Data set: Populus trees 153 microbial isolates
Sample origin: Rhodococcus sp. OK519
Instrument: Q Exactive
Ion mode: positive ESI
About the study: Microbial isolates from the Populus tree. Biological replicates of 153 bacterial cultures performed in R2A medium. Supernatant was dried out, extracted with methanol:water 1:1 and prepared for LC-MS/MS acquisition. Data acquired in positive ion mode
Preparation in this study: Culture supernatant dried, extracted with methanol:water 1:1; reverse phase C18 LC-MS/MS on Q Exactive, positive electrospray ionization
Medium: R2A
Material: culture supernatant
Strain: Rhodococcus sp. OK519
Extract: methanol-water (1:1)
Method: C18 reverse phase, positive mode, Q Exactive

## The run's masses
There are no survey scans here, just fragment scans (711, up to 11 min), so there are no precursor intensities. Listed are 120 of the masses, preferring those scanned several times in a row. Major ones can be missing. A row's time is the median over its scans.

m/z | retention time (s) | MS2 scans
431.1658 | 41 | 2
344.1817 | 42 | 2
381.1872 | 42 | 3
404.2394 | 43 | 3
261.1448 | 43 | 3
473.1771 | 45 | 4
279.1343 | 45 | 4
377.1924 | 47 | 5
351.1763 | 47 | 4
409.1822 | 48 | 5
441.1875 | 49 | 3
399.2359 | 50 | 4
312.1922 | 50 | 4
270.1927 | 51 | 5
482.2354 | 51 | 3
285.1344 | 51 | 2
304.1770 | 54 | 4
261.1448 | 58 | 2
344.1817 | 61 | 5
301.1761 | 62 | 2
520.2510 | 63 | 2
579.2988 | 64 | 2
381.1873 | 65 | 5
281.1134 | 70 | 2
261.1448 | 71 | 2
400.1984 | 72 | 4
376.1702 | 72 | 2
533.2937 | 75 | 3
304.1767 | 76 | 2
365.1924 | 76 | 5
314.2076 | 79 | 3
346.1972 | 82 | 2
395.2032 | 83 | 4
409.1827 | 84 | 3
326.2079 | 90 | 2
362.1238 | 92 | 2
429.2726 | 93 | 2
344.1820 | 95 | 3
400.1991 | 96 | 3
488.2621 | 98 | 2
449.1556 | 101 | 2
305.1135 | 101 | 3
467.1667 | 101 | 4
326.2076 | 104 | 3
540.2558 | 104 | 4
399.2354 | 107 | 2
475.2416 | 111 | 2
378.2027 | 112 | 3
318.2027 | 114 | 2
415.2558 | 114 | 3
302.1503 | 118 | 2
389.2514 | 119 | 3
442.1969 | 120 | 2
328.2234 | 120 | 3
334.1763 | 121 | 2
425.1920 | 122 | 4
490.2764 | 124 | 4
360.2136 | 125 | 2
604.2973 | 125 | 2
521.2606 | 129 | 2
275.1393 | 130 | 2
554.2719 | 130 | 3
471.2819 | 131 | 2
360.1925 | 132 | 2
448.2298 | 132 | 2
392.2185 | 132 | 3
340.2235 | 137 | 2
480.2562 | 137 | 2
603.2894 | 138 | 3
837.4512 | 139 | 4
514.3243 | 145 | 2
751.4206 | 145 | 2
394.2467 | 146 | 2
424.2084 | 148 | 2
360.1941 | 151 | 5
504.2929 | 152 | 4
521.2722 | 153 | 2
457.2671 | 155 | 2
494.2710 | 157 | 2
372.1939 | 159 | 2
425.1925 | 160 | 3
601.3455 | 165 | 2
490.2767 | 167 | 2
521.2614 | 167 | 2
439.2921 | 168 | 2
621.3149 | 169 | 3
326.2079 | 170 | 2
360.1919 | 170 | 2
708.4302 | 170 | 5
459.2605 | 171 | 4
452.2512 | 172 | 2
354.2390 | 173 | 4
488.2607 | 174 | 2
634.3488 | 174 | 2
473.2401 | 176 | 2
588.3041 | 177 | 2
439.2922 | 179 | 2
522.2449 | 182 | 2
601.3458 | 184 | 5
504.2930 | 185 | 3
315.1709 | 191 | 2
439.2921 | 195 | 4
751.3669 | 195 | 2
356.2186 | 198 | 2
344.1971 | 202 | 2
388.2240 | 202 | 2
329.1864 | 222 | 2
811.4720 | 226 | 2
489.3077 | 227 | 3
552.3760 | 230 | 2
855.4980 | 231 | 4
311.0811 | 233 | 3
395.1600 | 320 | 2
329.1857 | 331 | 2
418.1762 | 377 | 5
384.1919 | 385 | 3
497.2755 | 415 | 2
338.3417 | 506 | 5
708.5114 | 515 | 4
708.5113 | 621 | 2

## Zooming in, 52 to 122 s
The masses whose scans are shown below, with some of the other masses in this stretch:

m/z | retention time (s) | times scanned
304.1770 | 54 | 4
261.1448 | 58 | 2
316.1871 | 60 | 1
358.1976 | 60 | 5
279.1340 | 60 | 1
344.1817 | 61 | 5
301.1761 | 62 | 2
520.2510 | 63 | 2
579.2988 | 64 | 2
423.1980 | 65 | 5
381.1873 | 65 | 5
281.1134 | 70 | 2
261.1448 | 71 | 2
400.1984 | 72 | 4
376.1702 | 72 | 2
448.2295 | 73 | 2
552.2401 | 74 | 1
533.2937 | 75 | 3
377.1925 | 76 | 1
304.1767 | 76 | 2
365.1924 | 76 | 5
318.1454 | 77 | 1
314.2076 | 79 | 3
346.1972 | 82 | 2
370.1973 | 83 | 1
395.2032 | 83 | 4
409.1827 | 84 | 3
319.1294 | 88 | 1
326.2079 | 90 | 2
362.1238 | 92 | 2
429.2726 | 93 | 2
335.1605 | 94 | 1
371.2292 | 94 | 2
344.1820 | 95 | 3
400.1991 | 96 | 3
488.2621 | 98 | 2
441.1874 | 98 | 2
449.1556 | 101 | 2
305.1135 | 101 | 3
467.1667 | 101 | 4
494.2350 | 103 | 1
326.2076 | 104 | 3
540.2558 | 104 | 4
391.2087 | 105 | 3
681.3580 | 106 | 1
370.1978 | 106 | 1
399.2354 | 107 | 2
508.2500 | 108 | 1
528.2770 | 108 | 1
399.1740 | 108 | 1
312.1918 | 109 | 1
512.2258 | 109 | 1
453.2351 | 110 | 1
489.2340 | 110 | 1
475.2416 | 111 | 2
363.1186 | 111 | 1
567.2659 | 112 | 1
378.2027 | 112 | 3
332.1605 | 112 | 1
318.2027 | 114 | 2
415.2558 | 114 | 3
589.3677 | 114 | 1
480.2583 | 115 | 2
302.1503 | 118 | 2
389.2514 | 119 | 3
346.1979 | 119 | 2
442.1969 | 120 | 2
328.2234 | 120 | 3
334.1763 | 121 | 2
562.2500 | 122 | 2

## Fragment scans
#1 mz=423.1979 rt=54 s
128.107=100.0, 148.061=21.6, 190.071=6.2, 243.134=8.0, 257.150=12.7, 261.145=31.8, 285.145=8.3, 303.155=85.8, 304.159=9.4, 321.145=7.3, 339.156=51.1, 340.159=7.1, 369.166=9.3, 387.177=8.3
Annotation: [M+H]+ of C17H30N2O10; a weak lead is N-Fructosyl isoleucylglutamate, CCC(C)C(NCC1(O)OCC(O)C(O)C1O)C(=O)NC(CCC(=O)O)C(=O)O or something close to it.
Fragment ions: 128.107 = C7H14NO+ | 148.061 = C5H10NO4+ | 190.071 = C7H12NO5+ | 243.134 = C11H19N2O4+ (loss of C6H12O6) | 257.150 = C12H21N2O4+ (loss of C5H10O6) | 261.145 = C11H21N2O5+ (loss of C6H10O5) | 285.145 = C13H21N2O5+ (loss of C4H10O5) | 303.155 = C13H23N2O6+ (loss of C4H8O4) | 321.145 = C16H21N2O5+ | 339.156 = C16H23N2O6+ | 369.166 = C17H25N2O7+ (loss of 3 H2O) | 387.177 = C17H27N2O8+ (loss of 2 H2O)

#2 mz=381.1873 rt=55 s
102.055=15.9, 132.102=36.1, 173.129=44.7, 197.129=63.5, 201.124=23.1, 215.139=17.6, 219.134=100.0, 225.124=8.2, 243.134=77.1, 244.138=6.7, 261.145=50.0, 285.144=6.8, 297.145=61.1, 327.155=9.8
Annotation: Ion C15H29N2O9+, likely [M+H]+ of C15H28N2O9; structure open.
Fragment ions: 102.055 = C4H8NO2+ | 132.102 = C6H14NO2+ | 173.129 = C8H17N2O2+ | 197.129 = C10H17N2O2+ (loss of C5H12O7) | 201.124 = C9H17N2O3+ (loss of C6H12O6) | 215.139 = C10H19N2O3+ (loss of C5H10O6) | 219.134 = C9H19N2O4+ (loss of C6H10O5) | 243.134 = C11H19N2O4+ (loss of C4H10O5) | 261.145 = C11H21N2O5+ (loss of C4H8O4) | 285.144 = C13H21N2O5+ | 297.145 = C14H21N2O5+ | 327.155 = C15H23N2O6+ (loss of 3 H2O)

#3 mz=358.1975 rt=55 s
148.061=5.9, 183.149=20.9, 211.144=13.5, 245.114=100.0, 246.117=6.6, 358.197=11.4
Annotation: [M+H]+ of C16H27N3O6; a weak lead is Ile-Pro-Glu, CCC(C)C(N)C(=O)N1CCCC1C(=O)NC(CCC(=O)O)C(=O)O or something close to it.
Fragment ions: 148.061 = C5H10NO4+ | 183.149 = C10H19N2O+ (loss of C6H9NO5) | 211.144 = C11H19N2O2+ (loss of C5H9NO4) | 245.114 = C10H17N2O5+ (loss of C6H11NO) | 358.197 = C16H28N3O6+ (precursor)
Candidates for C16H27N3O6 [M+H]+, with the chance of each: Ile-Pro-Glu, CCC(C)C(N)C(=O)N1CCCC1C(=O)NC(CCC(=O)O)C(=O)O (0.16) | Leu-Pro-Glu, CC(C)CC(N)C(=O)N1CCCC1C(=O)NC(CCC(=O)O)C(=O)O (0.10) | not listed (0.74)

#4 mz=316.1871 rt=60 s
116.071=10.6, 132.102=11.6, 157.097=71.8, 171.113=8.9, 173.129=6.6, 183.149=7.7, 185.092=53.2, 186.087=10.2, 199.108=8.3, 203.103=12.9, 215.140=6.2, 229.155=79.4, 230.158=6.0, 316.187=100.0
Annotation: Ion C14H26N3O5+, likely [M+H]+ of C14H25N3O5; structure open.
Fragment ions: 116.071 = C5H10NO2+ | 132.102 = C6H14NO2+ (loss of C8H12N2O3) | 157.097 = C7H13N2O2+ (loss of C7H13NO3) | 171.113 = C8H15N2O2+ (loss of C6H11NO3) | 173.129 = C8H17N2O2+ (loss of C6H9NO3) | 183.149 = C10H19N2O+ (loss of C4H7NO4) | 185.092 = C8H13N2O3+ (loss of C6H13NO2) | 186.087 = C7H12N3O3+ (loss of C7H14O2) | 199.108 = C9H15N2O3+ (loss of C5H11NO2) | 203.103 = C8H15N2O4+ (loss of C6H11NO) | 215.140 = C10H19N2O3+ (loss of C4H7NO2) | 229.155 = C11H21N2O3+ (loss of C3H5NO2) | 316.187 = C14H26N3O5+ (precursor)

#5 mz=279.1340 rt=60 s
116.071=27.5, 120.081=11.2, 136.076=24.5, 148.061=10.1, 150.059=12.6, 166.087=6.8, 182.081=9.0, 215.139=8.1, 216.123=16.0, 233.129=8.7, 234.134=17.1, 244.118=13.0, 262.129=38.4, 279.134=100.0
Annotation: Ion C14H19N2O4+, likely [M+H]+ of C14H18N2O4; structure open. This scan alone may not settle the call.
Fragment ions: 116.071 = C5H10NO2+ (loss of C9H9NO2) | 136.076 = C8H10NO+ (loss of C6H9NO3) | 148.061 = C5H10NO4+ (loss of C9H9N) | 166.087 = C9H12NO2+ (loss of C5H7NO2) | 182.081 = C9H12NO3+ (loss of C5H7NO) | 233.129 = C13H17N2O2+ (loss of CH2O2) | 279.134 = C14H19N2O4+ (precursor)
Candidates for C14H18N2O4 [M+H]+, with the chance of each: tyrosyl-proline, NC(Cc1ccc(O)cc1)C(=O)N1CCCC1C(=O)O (0.10) | not listed (0.90)

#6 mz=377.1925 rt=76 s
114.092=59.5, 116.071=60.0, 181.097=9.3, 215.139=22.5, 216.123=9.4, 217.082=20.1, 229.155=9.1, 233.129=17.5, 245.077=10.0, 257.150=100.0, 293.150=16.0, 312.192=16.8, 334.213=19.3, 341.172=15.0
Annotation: Ion C16H29N2O8+, likely [M+H]+ of C16H28N2O8; structure open. This scan alone may not settle the call.
Fragment ions: 114.092 = C6H12NO+ | 116.071 = C5H10NO2+ | 181.097 = C9H13N2O2+ (loss of C7H16O6) | 215.139 = C10H19N2O3+ (loss of C6H10O5) | 216.123 = C10H18NO4+ (loss of C6H11NO4) | 217.082 = C8H13N2O5+ (loss of C8H16O3) | 229.155 = C11H21N2O3+ (loss of C5H8O5) | 233.129 = C13H17N2O2+ | 245.077 = C9H13N2O6+ (loss of C7H16O2) | 257.150 = C12H21N2O4+ (loss of C4H8O4) | 293.150 = C15H21N2O4+ | 341.172 = C16H25N2O6+ (loss of 2 H2O)

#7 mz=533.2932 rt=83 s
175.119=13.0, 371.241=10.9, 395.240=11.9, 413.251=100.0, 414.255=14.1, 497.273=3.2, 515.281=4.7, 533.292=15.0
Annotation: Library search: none. No formula scored well. Losses from the precursor: C6H10O5 to 371.241.

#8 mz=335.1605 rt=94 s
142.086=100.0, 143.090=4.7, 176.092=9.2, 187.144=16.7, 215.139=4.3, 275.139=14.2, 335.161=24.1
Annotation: Tentative composition C17H23N2O5+. Another ion of the same compound would help confirm this.
Fragment ions: 142.086 = C7H12NO2+ (loss of C10H11NO3) | 176.092 = C7H14NO4+ (loss of C10H9NO) | 187.144 = C9H19N2O2+ (loss of C8H4O3) | 215.139 = C10H19N2O3+ (loss of C7H4O2) | 275.139 = C15H19N2O3+ (loss of C2H4O2) | 335.161 = C17H23N2O5+ (precursor)

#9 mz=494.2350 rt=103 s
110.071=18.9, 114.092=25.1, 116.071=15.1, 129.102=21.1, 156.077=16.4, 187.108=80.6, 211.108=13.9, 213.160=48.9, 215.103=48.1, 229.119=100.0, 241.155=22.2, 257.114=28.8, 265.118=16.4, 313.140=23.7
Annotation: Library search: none. Candidate ion formulas, none certain: C20H36N3O11+, score 0.23. By mass alone: 156.077 C6H10N3O2+, 129.102 C6H13N2O+, 116.071 C5H10NO2+, 114.092 C6H12NO+, 110.071 C5H8N3+.

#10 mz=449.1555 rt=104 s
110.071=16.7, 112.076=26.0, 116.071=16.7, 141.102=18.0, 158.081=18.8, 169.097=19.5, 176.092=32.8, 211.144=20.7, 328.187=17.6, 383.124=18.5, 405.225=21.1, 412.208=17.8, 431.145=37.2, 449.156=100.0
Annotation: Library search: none. No formula scored well. Losses from the precursor: H2O to 431.145. By mass alone: 169.097 C8H13N2O2+, 158.081 C7H12NO3+, 141.102 C7H13N2O+, 116.071 C5H10NO2+, 112.076 C6H10NO+, 110.071 C5H8N3+.

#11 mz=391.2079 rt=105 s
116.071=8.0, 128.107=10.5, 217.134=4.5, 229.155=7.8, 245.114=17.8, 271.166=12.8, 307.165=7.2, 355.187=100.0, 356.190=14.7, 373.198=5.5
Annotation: Ion C17H31N2O8+, likely [M+H]+ of C17H30N2O8; structure open. Class: Carboxylic acids and derivatives. This scan alone may not settle the call.
Fragment ions: 116.071 = C5H10NO2+ | 128.107 = C7H14NO+ | 229.155 = C11H21N2O3+ (loss of C6H10O5) | 245.114 = C10H17N2O5+ (loss of C7H14O3) | 271.166 = C13H23N2O4+ (loss of C4H8O4) | 307.165 = C16H23N2O4+ | 355.187 = C17H27N2O6+ (loss of 2 H2O) | 373.198 = C17H29N2O7+ (loss of H2O)
Candidates for C17H30N2O8 [M+H]+, with the chance of each: CC(C)CC(NC(=O)C1CCCN1CC(=O)C(O)C(O)C(O)CO)C(=O)O (in silico) (0.10) | not listed (0.90)

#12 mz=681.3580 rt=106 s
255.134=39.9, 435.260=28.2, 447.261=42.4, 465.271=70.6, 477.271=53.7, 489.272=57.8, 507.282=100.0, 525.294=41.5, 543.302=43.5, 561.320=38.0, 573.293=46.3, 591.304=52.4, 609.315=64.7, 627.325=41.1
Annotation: Tentative composition C30H49N8O10+. This scan alone may not settle the call.
Fragment ions: 255.134 = C12H19N2O4+ | 489.272 = C25H37N4O6+ (loss of C5H12N4O4) | 507.282 = C25H39N4O7+ (loss of C5H10N4O3) | 543.302 = C25H43N4O9+ (loss of C5H6N4O) | 627.325 = C30H43N8O7+ (loss of 3 H2O)

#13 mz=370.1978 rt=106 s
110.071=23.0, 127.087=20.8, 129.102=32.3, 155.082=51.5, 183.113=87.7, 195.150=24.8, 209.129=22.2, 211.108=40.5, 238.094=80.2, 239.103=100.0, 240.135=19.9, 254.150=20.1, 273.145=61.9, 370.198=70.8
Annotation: Ion C17H28N3O6+, likely [M+H]+ of C17H27N3O6; structure open.
Fragment ions: 110.071 = C5H8N3+ | 127.087 = C6H11N2O+ | 129.102 = C6H13N2O+ | 155.082 = C7H11N2O2+ | 183.113 = C9H15N2O2+ (loss of C8H13NO4) | 195.150 = C11H19N2O+ (loss of C6H9NO5) | 209.129 = C11H17N2O2+ (loss of C6H11NO4) | 211.108 = C10H15N2O3+ (loss of C7H13NO3) | 239.103 = C11H15N2O4+ (loss of C6H13NO2) | 240.135 = C11H18N3O3+ (loss of C6H10O3) | 254.150 = C12H20N3O3+ (loss of C5H8O3) | 273.145 = C12H21N2O5+ (loss of C5H7NO) | 370.198 = C17H28N3O6+ (precursor)

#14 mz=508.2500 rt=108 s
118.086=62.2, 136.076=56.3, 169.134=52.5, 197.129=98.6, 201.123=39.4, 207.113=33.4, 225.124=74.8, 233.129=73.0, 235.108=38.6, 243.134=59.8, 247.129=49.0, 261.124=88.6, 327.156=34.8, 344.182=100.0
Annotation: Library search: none. Candidate ion formulas, none certain: C21H38N3O11+, score 0.21. By mass alone: 169.134 C9H17N2O+, 136.076 C8H10NO+, 118.086 C5H12NO2+.

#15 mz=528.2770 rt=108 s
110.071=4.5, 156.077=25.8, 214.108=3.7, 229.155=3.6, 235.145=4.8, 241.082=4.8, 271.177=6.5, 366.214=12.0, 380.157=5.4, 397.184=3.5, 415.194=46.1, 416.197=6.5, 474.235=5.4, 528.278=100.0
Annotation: Tentative composition C22H38N7O8+. This scan alone may not settle the call.
Fragment ions: 110.071 = C5H8N3+ | 156.077 = C6H10N3O2+ | 214.108 = C10H16NO4+ | 229.155 = C11H21N2O3+ | 235.145 = C13H19N2O2+ | 241.082 = C10H13N2O5+ | 271.177 = C12H23N4O3+ | 366.214 = C17H28N5O4+ (loss of C5H10N2O4) | 380.157 = C16H22N5O6+ (loss of C6H16N2O2) | 397.184 = C16H25N6O6+ (loss of C6H13NO2) | 415.194 = C16H27N6O7+ (loss of C6H11NO) | 528.278 = C22H38N7O8+ (precursor)

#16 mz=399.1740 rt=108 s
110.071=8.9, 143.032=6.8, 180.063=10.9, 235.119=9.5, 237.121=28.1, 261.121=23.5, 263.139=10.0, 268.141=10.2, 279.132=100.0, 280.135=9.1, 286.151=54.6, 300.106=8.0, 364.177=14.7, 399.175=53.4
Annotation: Ion C16H28N2NaO8+, likely [M+Na]+ of C16H28N2O8; structure open.
Fragment ions: 143.032 = C4H8NaO4+ | 180.063 = C7H11NNaO3+ | 237.121 = C10H18N2NaO3+ (loss of C6H10O5) | 261.121 = C12H18N2NaO3+ (loss of C4H10O5) | 263.139 = C14H19N2O3+ | 279.132 = C12H20N2NaO4+ (loss of C4H8O4) | 300.106 = C11H19NNaO7+ (loss of C5H9NO) | 399.175 = C16H28N2NaO8+ (precursor)

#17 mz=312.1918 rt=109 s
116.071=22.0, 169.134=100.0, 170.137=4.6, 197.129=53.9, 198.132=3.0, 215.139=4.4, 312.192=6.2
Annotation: [M+H]+ of C15H25N3O4; a weak lead is Pro-Val-Pro, CC(C)C(NC(=O)C1CCCN1)C(=O)N1CCCC1C(=O)O or something close to it.
Fragment ions: 116.071 = C5H10NO2+ (loss of C10H16N2O2) | 169.134 = C9H17N2O+ (loss of C6H9NO3) | 197.129 = C10H17N2O2+ (loss of C5H9NO2) | 215.139 = C10H19N2O3+ (loss of C5H7NO) | 312.192 = C15H26N3O4+ (precursor)
Candidates for C15H25N3O4 [M+H]+, with the chance of each: Pro-Val-Pro, CC(C)C(NC(=O)C1CCCN1)C(=O)N1CCCC1C(=O)O (0.30) | Val-pro-pro, CC(C)C(N)C(=O)N1CCCC1C(=O)N1CCCC1C(=O)O (0.11) | not listed (0.59)

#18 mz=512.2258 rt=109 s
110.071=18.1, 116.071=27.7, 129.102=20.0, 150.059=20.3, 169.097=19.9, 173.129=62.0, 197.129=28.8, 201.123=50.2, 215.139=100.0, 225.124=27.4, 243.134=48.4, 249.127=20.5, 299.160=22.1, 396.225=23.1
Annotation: Ion C20H38N3O10S+, likely [M+H]+ of C20H37N3O10S; structure open.
Fragment ions: 110.071 = C5H8N3+ | 116.071 = C5H10NO2+ | 129.102 = C6H13N2O+ | 150.059 = C5H12NO2S+ | 169.097 = C8H13N2O2+ | 173.129 = C8H17N2O2+ | 197.129 = C10H17N2O2+ | 201.123 = C9H17N2O3+ | 215.139 = C10H19N2O3+ | 225.124 = C11H17N2O3+ | 243.134 = C11H19N2O4+ | 299.160 = C14H23N2O5+ | 396.225 = C17H34NO9+ (loss of C3H4N2OS)

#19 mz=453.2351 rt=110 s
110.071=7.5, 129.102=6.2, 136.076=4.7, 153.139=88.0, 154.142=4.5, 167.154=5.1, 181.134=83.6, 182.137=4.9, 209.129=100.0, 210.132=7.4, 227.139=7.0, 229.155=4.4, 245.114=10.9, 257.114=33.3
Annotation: Ion C21H33N4O7+, likely [M+H]+ of C21H32N4O7; structure open.
Fragment ions: 110.071 = C5H8N3+ | 129.102 = C6H13N2O+ | 136.076 = C8H10NO+ | 153.139 = C9H17N2+ | 167.154 = C10H19N2+ | 181.134 = C10H17N2O+ | 209.129 = C11H17N2O2+ | 227.139 = C11H19N2O3+ | 229.155 = C11H21N2O3+ | 245.114 = C10H17N2O5+ | 257.114 = C11H17N2O5+ (loss of C10H16N2O2)

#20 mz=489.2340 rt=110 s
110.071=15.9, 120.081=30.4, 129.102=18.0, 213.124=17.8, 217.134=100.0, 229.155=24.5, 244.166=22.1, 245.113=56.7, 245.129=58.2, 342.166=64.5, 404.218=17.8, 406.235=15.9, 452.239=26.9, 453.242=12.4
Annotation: Tentative composition C24H33N4O7+.
Fragment ions: 110.071 = C5H8N3+ | 129.102 = C6H13N2O+ | 213.124 = C10H17N2O3+ | 217.134 = C13H17N2O+ | 229.155 = C11H21N2O3+ | 244.166 = C11H22N3O3+ | 245.113 = C10H17N2O5+ | 245.129 = C14H17N2O2+ | 342.166 = C15H24N3O6+ (loss of C9H9NO) | 404.218 = C21H30N3O5+ (loss of C3H3NO2) | 406.235 = C21H32N3O5+ (loss of C3HNO2)

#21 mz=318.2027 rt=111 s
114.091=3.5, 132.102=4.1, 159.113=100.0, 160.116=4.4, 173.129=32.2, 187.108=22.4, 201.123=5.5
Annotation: Ion C14H28N3O5+, likely [M+H]+ of C14H27N3O5; structure open. Class: Carboxylic acids and derivatives.
Fragment ions: 132.102 = C6H14NO2+ (loss of C8H14N2O3) | 159.113 = C7H15N2O2+ (loss of C7H13NO3) | 173.129 = C8H17N2O2+ (loss of C6H11NO3) | 187.108 = C8H15N2O3+ (loss of C6H13NO2) | 201.123 = C9H17N2O3+ (loss of C5H11NO2)
Candidates for C14H27N3O5 [M+H]+, with the chance of each: Ser-Val-Leu, CC(C)CC(NC(=O)C(NC(=O)C(N)CO)C(C)C)C(=O)O (0.25) | Ser-Val-Ile, CCC(C)C(NC(=O)C(NC(=O)C(N)CO)C(C)C)C(=O)O (0.12) | not listed (0.63)

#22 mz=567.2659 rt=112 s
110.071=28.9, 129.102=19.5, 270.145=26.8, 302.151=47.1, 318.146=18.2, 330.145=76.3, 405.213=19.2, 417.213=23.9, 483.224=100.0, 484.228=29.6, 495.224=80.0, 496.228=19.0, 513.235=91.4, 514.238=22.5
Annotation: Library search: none. Candidate ion formulas, none certain: C26H39N4O10+, score 0.15. Losses from the precursor: 3 H2O to 513.235, C6H10O5 to 405.213. By mass alone: 129.102 C6H13N2O+, 110.071 C5H8N3+.

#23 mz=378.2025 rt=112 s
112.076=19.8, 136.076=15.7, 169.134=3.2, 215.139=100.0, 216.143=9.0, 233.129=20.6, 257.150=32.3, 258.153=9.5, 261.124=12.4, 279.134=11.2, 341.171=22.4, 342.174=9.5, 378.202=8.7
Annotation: [M+H]+ of C19H27N3O5; a weak lead is Tyr-Pro-Val, CC(C)C(NC(=O)C1CCCN1C(=O)C(N)Cc1ccc(O)cc1)C(=O)O or something close to it.
Fragment ions: 112.076 = C6H10NO+ | 136.076 = C8H10NO+ | 215.139 = C10H19N2O3+ (loss of C9H9NO2) | 233.129 = C13H17N2O2+ (loss of C6H11NO3) | 257.150 = C12H21N2O4+ (loss of C7H7NO) | 261.124 = C14H17N2O3+ (loss of C5H11NO2) | 279.134 = C14H19N2O4+ (loss of C5H9NO) | 378.202 = C19H28N3O5+ (precursor)
Candidates for C19H27N3O5 [M+H]+, with the chance of each: Tyr-Pro-Val, CC(C)C(NC(=O)C1CCCN1C(=O)C(N)Cc1ccc(O)cc1)C(=O)O (0.14) | not listed (0.86)

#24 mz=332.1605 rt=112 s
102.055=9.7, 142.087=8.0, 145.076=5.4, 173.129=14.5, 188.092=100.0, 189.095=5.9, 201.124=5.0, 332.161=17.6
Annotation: Tentative composition C17H22N3O4+.
Fragment ions: 102.055 = C4H8NO2+ | 142.087 = C7H12NO2+ (loss of C10H10N2O2) | 145.076 = C9H9N2+ (loss of C8H13NO4) | 173.129 = C8H17N2O2+ (loss of C9H5NO2) | 188.092 = C8H14NO4+ (loss of C9H8N2) | 201.124 = C9H17N2O3+ (loss of C8H5NO) | 332.161 = C17H22N3O4+ (precursor)

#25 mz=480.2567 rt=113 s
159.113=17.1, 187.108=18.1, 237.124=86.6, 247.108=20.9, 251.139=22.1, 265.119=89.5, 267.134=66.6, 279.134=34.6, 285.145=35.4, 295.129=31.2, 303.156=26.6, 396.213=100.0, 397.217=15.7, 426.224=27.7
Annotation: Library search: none. No formula scored well. Losses from the precursor: 3 H2O to 426.224. By mass alone: 159.113 C7H15N2O2+.

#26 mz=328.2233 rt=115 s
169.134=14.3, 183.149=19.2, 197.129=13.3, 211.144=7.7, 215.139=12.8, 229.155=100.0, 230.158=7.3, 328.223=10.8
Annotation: [M+H]+ of C16H29N3O4; a weak lead is Diprotin B, CC(C)CC(NC(=O)C1CCCN1C(=O)C(N)C(C)C)C(=O)O or something close to it.
Fragment ions: 169.134 = C9H17N2O+ (loss of C7H13NO3) | 183.149 = C10H19N2O+ (loss of C6H11NO3) | 197.129 = C10H17N2O2+ (loss of C6H13NO2) | 211.144 = C11H19N2O2+ (loss of C5H11NO2) | 215.139 = C10H19N2O3+ (loss of C6H11NO) | 229.155 = C11H21N2O3+ (loss of C5H9NO) | 328.223 = C16H30N3O4+ (precursor)
Candidates for C16H29N3O4 [M+H]+, with the chance of each: Diprotin B, CC(C)CC(NC(=O)C1CCCN1C(=O)C(N)C(C)C)C(=O)O (0.40) | CCC(C)C(NC(=O)C1CCCN1C(=O)C(N)C(C)C)C(=O)O (0.31) | not listed (0.29)

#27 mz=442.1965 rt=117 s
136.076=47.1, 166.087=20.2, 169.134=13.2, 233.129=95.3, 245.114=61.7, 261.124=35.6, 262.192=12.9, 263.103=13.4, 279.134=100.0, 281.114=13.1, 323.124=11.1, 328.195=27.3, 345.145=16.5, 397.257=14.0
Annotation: [M+H]+ of C23H27N3O6; a weak lead is Pro-Tyr-Tyr, O=C(O)C(Cc1ccc(O)cc1)NC(=O)C(Cc1ccc(O)cc1)NC(=O)C1CCCN1 or something close to it.
Fragment ions: 136.076 = C8H10NO+ | 166.087 = C9H12NO2+ | 169.134 = C9H17N2O+ | 233.129 = C13H17N2O2+ | 245.114 = C10H17N2O5+ (loss of C13H11NO) | 261.124 = C14H17N2O3+ (loss of C9H11NO3) | 262.192 = C15H24N3O+ (loss of C8H4O5) | 263.103 = C13H15N2O4+ (loss of C10H13NO2) | 279.134 = C14H19N2O4+ (loss of C9H9NO2) | 281.114 = C13H17N2O5+ (loss of C10H11NO) | 323.124 = C15H19N2O6+ (loss of C8H9N) | 345.145 = C18H21N2O5+ (loss of C5H7NO)
Candidates for C23H27N3O6 [M+H]+, with the chance of each: Pro-Tyr-Tyr, O=C(O)C(Cc1ccc(O)cc1)NC(=O)C(Cc1ccc(O)cc1)NC(=O)C1CCCN1 (0.38) | not listed (0.62)

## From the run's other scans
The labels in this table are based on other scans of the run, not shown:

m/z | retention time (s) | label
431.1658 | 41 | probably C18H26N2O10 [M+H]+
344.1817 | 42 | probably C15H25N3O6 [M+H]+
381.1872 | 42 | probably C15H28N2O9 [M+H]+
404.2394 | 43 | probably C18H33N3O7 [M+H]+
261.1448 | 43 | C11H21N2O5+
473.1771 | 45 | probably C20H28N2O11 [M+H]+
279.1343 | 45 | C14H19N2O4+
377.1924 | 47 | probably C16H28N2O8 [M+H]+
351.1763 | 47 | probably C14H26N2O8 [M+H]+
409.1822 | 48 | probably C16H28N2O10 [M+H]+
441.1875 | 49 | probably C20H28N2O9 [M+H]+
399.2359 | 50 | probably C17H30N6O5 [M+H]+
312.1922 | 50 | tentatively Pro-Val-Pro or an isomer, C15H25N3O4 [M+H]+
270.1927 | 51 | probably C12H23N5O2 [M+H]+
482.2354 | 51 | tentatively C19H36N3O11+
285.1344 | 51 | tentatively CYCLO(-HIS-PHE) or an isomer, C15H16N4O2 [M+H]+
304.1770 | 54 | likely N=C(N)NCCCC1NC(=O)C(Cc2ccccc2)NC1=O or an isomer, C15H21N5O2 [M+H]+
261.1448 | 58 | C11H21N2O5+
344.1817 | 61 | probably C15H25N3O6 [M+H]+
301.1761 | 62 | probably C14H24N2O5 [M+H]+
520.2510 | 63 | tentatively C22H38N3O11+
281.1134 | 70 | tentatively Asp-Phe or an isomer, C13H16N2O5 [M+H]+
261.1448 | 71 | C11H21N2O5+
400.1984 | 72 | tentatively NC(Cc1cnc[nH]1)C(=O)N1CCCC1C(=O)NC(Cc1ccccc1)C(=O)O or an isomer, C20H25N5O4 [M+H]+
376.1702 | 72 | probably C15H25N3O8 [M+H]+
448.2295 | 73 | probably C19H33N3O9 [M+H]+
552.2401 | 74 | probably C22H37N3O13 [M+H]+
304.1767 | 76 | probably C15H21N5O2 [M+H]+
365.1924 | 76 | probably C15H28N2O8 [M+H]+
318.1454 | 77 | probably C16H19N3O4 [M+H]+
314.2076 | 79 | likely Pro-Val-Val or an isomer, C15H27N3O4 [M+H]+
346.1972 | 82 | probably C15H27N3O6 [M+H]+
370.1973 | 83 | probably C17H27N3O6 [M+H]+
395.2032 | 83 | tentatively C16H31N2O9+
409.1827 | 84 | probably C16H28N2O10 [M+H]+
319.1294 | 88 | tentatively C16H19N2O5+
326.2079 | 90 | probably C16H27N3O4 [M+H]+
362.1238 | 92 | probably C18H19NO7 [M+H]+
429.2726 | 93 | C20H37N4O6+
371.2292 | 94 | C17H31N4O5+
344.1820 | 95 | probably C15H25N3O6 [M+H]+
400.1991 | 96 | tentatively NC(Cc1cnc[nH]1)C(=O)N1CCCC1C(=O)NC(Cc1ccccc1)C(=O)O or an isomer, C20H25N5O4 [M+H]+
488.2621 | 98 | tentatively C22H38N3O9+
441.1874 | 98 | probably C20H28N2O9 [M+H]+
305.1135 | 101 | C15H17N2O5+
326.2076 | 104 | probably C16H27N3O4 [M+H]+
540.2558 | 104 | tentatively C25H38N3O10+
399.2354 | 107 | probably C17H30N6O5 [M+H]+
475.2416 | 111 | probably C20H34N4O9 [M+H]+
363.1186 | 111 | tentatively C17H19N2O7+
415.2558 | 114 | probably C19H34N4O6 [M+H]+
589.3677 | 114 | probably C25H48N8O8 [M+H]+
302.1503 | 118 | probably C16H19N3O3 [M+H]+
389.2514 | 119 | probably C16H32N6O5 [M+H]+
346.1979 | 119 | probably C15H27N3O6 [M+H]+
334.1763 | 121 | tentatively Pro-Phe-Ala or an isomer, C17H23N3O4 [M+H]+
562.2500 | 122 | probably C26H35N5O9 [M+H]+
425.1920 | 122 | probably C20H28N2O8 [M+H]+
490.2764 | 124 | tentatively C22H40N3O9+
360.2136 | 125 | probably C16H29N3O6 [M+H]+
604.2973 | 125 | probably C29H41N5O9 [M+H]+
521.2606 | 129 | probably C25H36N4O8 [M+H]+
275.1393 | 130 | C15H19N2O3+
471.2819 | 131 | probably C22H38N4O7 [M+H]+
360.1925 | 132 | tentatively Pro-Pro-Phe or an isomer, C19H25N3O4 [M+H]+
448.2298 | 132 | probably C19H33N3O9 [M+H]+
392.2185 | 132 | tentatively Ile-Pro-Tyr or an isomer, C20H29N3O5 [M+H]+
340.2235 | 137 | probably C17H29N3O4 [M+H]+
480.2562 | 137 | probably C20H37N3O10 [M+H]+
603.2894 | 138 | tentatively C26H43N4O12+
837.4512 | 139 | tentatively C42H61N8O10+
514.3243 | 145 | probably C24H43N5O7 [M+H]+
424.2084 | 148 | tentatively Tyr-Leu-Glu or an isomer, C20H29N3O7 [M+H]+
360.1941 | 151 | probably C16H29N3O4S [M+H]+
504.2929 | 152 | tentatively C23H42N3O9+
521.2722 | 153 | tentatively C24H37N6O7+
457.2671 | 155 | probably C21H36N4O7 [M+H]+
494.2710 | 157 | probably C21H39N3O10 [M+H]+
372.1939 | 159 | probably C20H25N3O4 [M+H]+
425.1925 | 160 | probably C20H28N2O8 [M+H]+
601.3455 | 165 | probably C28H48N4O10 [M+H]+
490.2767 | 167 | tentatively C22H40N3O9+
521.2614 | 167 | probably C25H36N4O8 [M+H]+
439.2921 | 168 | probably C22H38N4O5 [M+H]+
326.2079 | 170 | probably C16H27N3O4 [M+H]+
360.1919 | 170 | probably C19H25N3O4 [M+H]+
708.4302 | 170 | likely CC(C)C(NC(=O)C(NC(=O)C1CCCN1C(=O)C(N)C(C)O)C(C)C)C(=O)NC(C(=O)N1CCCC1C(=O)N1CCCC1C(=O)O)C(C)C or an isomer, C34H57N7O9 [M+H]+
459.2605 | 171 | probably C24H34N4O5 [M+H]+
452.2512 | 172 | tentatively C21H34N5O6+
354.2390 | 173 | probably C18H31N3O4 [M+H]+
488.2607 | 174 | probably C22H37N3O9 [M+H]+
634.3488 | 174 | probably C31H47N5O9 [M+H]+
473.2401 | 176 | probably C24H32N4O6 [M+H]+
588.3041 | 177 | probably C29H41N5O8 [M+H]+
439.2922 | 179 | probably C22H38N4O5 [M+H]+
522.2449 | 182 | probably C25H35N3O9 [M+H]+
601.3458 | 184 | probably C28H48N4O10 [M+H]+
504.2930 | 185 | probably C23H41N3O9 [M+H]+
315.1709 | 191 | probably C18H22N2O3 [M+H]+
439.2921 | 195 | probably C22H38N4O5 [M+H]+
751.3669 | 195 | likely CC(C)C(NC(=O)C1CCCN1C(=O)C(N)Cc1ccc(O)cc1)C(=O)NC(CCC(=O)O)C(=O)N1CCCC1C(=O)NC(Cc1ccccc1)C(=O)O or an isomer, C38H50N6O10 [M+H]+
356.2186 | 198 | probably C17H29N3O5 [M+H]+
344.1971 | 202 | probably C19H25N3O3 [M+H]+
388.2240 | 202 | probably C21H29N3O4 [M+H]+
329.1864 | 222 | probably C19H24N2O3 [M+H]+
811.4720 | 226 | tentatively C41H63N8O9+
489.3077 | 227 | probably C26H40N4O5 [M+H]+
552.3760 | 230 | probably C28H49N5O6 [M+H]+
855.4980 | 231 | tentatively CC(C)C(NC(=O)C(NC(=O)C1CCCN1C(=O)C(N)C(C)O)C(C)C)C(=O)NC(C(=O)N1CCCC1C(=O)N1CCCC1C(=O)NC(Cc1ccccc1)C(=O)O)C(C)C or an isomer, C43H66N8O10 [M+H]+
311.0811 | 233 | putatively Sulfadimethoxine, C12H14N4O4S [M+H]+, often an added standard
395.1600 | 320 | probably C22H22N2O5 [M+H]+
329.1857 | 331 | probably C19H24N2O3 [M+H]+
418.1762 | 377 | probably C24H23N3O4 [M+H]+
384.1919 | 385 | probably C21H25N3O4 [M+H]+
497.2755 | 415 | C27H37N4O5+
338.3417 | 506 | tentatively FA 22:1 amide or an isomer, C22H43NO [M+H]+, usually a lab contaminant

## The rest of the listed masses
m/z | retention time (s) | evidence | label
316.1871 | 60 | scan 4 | probably C14H25N3O5 [M+H]+
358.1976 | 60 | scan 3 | tentatively Ile-Pro-Glu or an isomer, C16H27N3O6 [M+H]+
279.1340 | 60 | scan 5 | probably C14H18N2O4 [M+H]+
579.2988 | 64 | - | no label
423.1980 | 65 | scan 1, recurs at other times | tentatively N-Fructosyl isoleucylglutamate or an isomer, C17H30N2O10 [M+H]+ (perhaps background, or a peak's tail)
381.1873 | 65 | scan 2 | probably C15H28N2O9 [M+H]+
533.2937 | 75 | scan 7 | no label
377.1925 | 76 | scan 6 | probably C16H28N2O8 [M+H]+
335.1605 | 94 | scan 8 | tentatively C17H23N2O5+
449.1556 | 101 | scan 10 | no label
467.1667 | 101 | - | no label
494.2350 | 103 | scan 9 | no label
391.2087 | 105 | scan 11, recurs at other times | probably C17H30N2O8 [M+H]+ (perhaps background, or a peak's tail)
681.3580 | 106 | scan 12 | tentatively C30H49N8O10+
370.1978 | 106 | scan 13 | probably C17H27N3O6 [M+H]+
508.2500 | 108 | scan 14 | no label
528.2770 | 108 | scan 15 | tentatively C22H38N7O8+
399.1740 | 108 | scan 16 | probably C16H28N2O8 [M+Na]+
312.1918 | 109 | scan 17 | tentatively Pro-Val-Pro or an isomer, C15H25N3O4 [M+H]+
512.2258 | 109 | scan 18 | probably C20H37N3O10S [M+H]+
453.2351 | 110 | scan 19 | probably C21H32N4O7 [M+H]+
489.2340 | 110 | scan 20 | tentatively C24H33N4O7+
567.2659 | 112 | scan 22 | no label
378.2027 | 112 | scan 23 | tentatively Tyr-Pro-Val or an isomer, C19H27N3O5 [M+H]+
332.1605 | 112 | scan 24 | tentatively C17H22N3O4+
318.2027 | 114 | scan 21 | probably C14H27N3O5 [M+H]+
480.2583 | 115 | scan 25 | no label
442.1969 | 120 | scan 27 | tentatively Pro-Tyr-Tyr or an isomer, C23H27N3O6 [M+H]+
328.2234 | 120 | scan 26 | tentatively Diprotin B or an isomer, C16H29N3O4 [M+H]+
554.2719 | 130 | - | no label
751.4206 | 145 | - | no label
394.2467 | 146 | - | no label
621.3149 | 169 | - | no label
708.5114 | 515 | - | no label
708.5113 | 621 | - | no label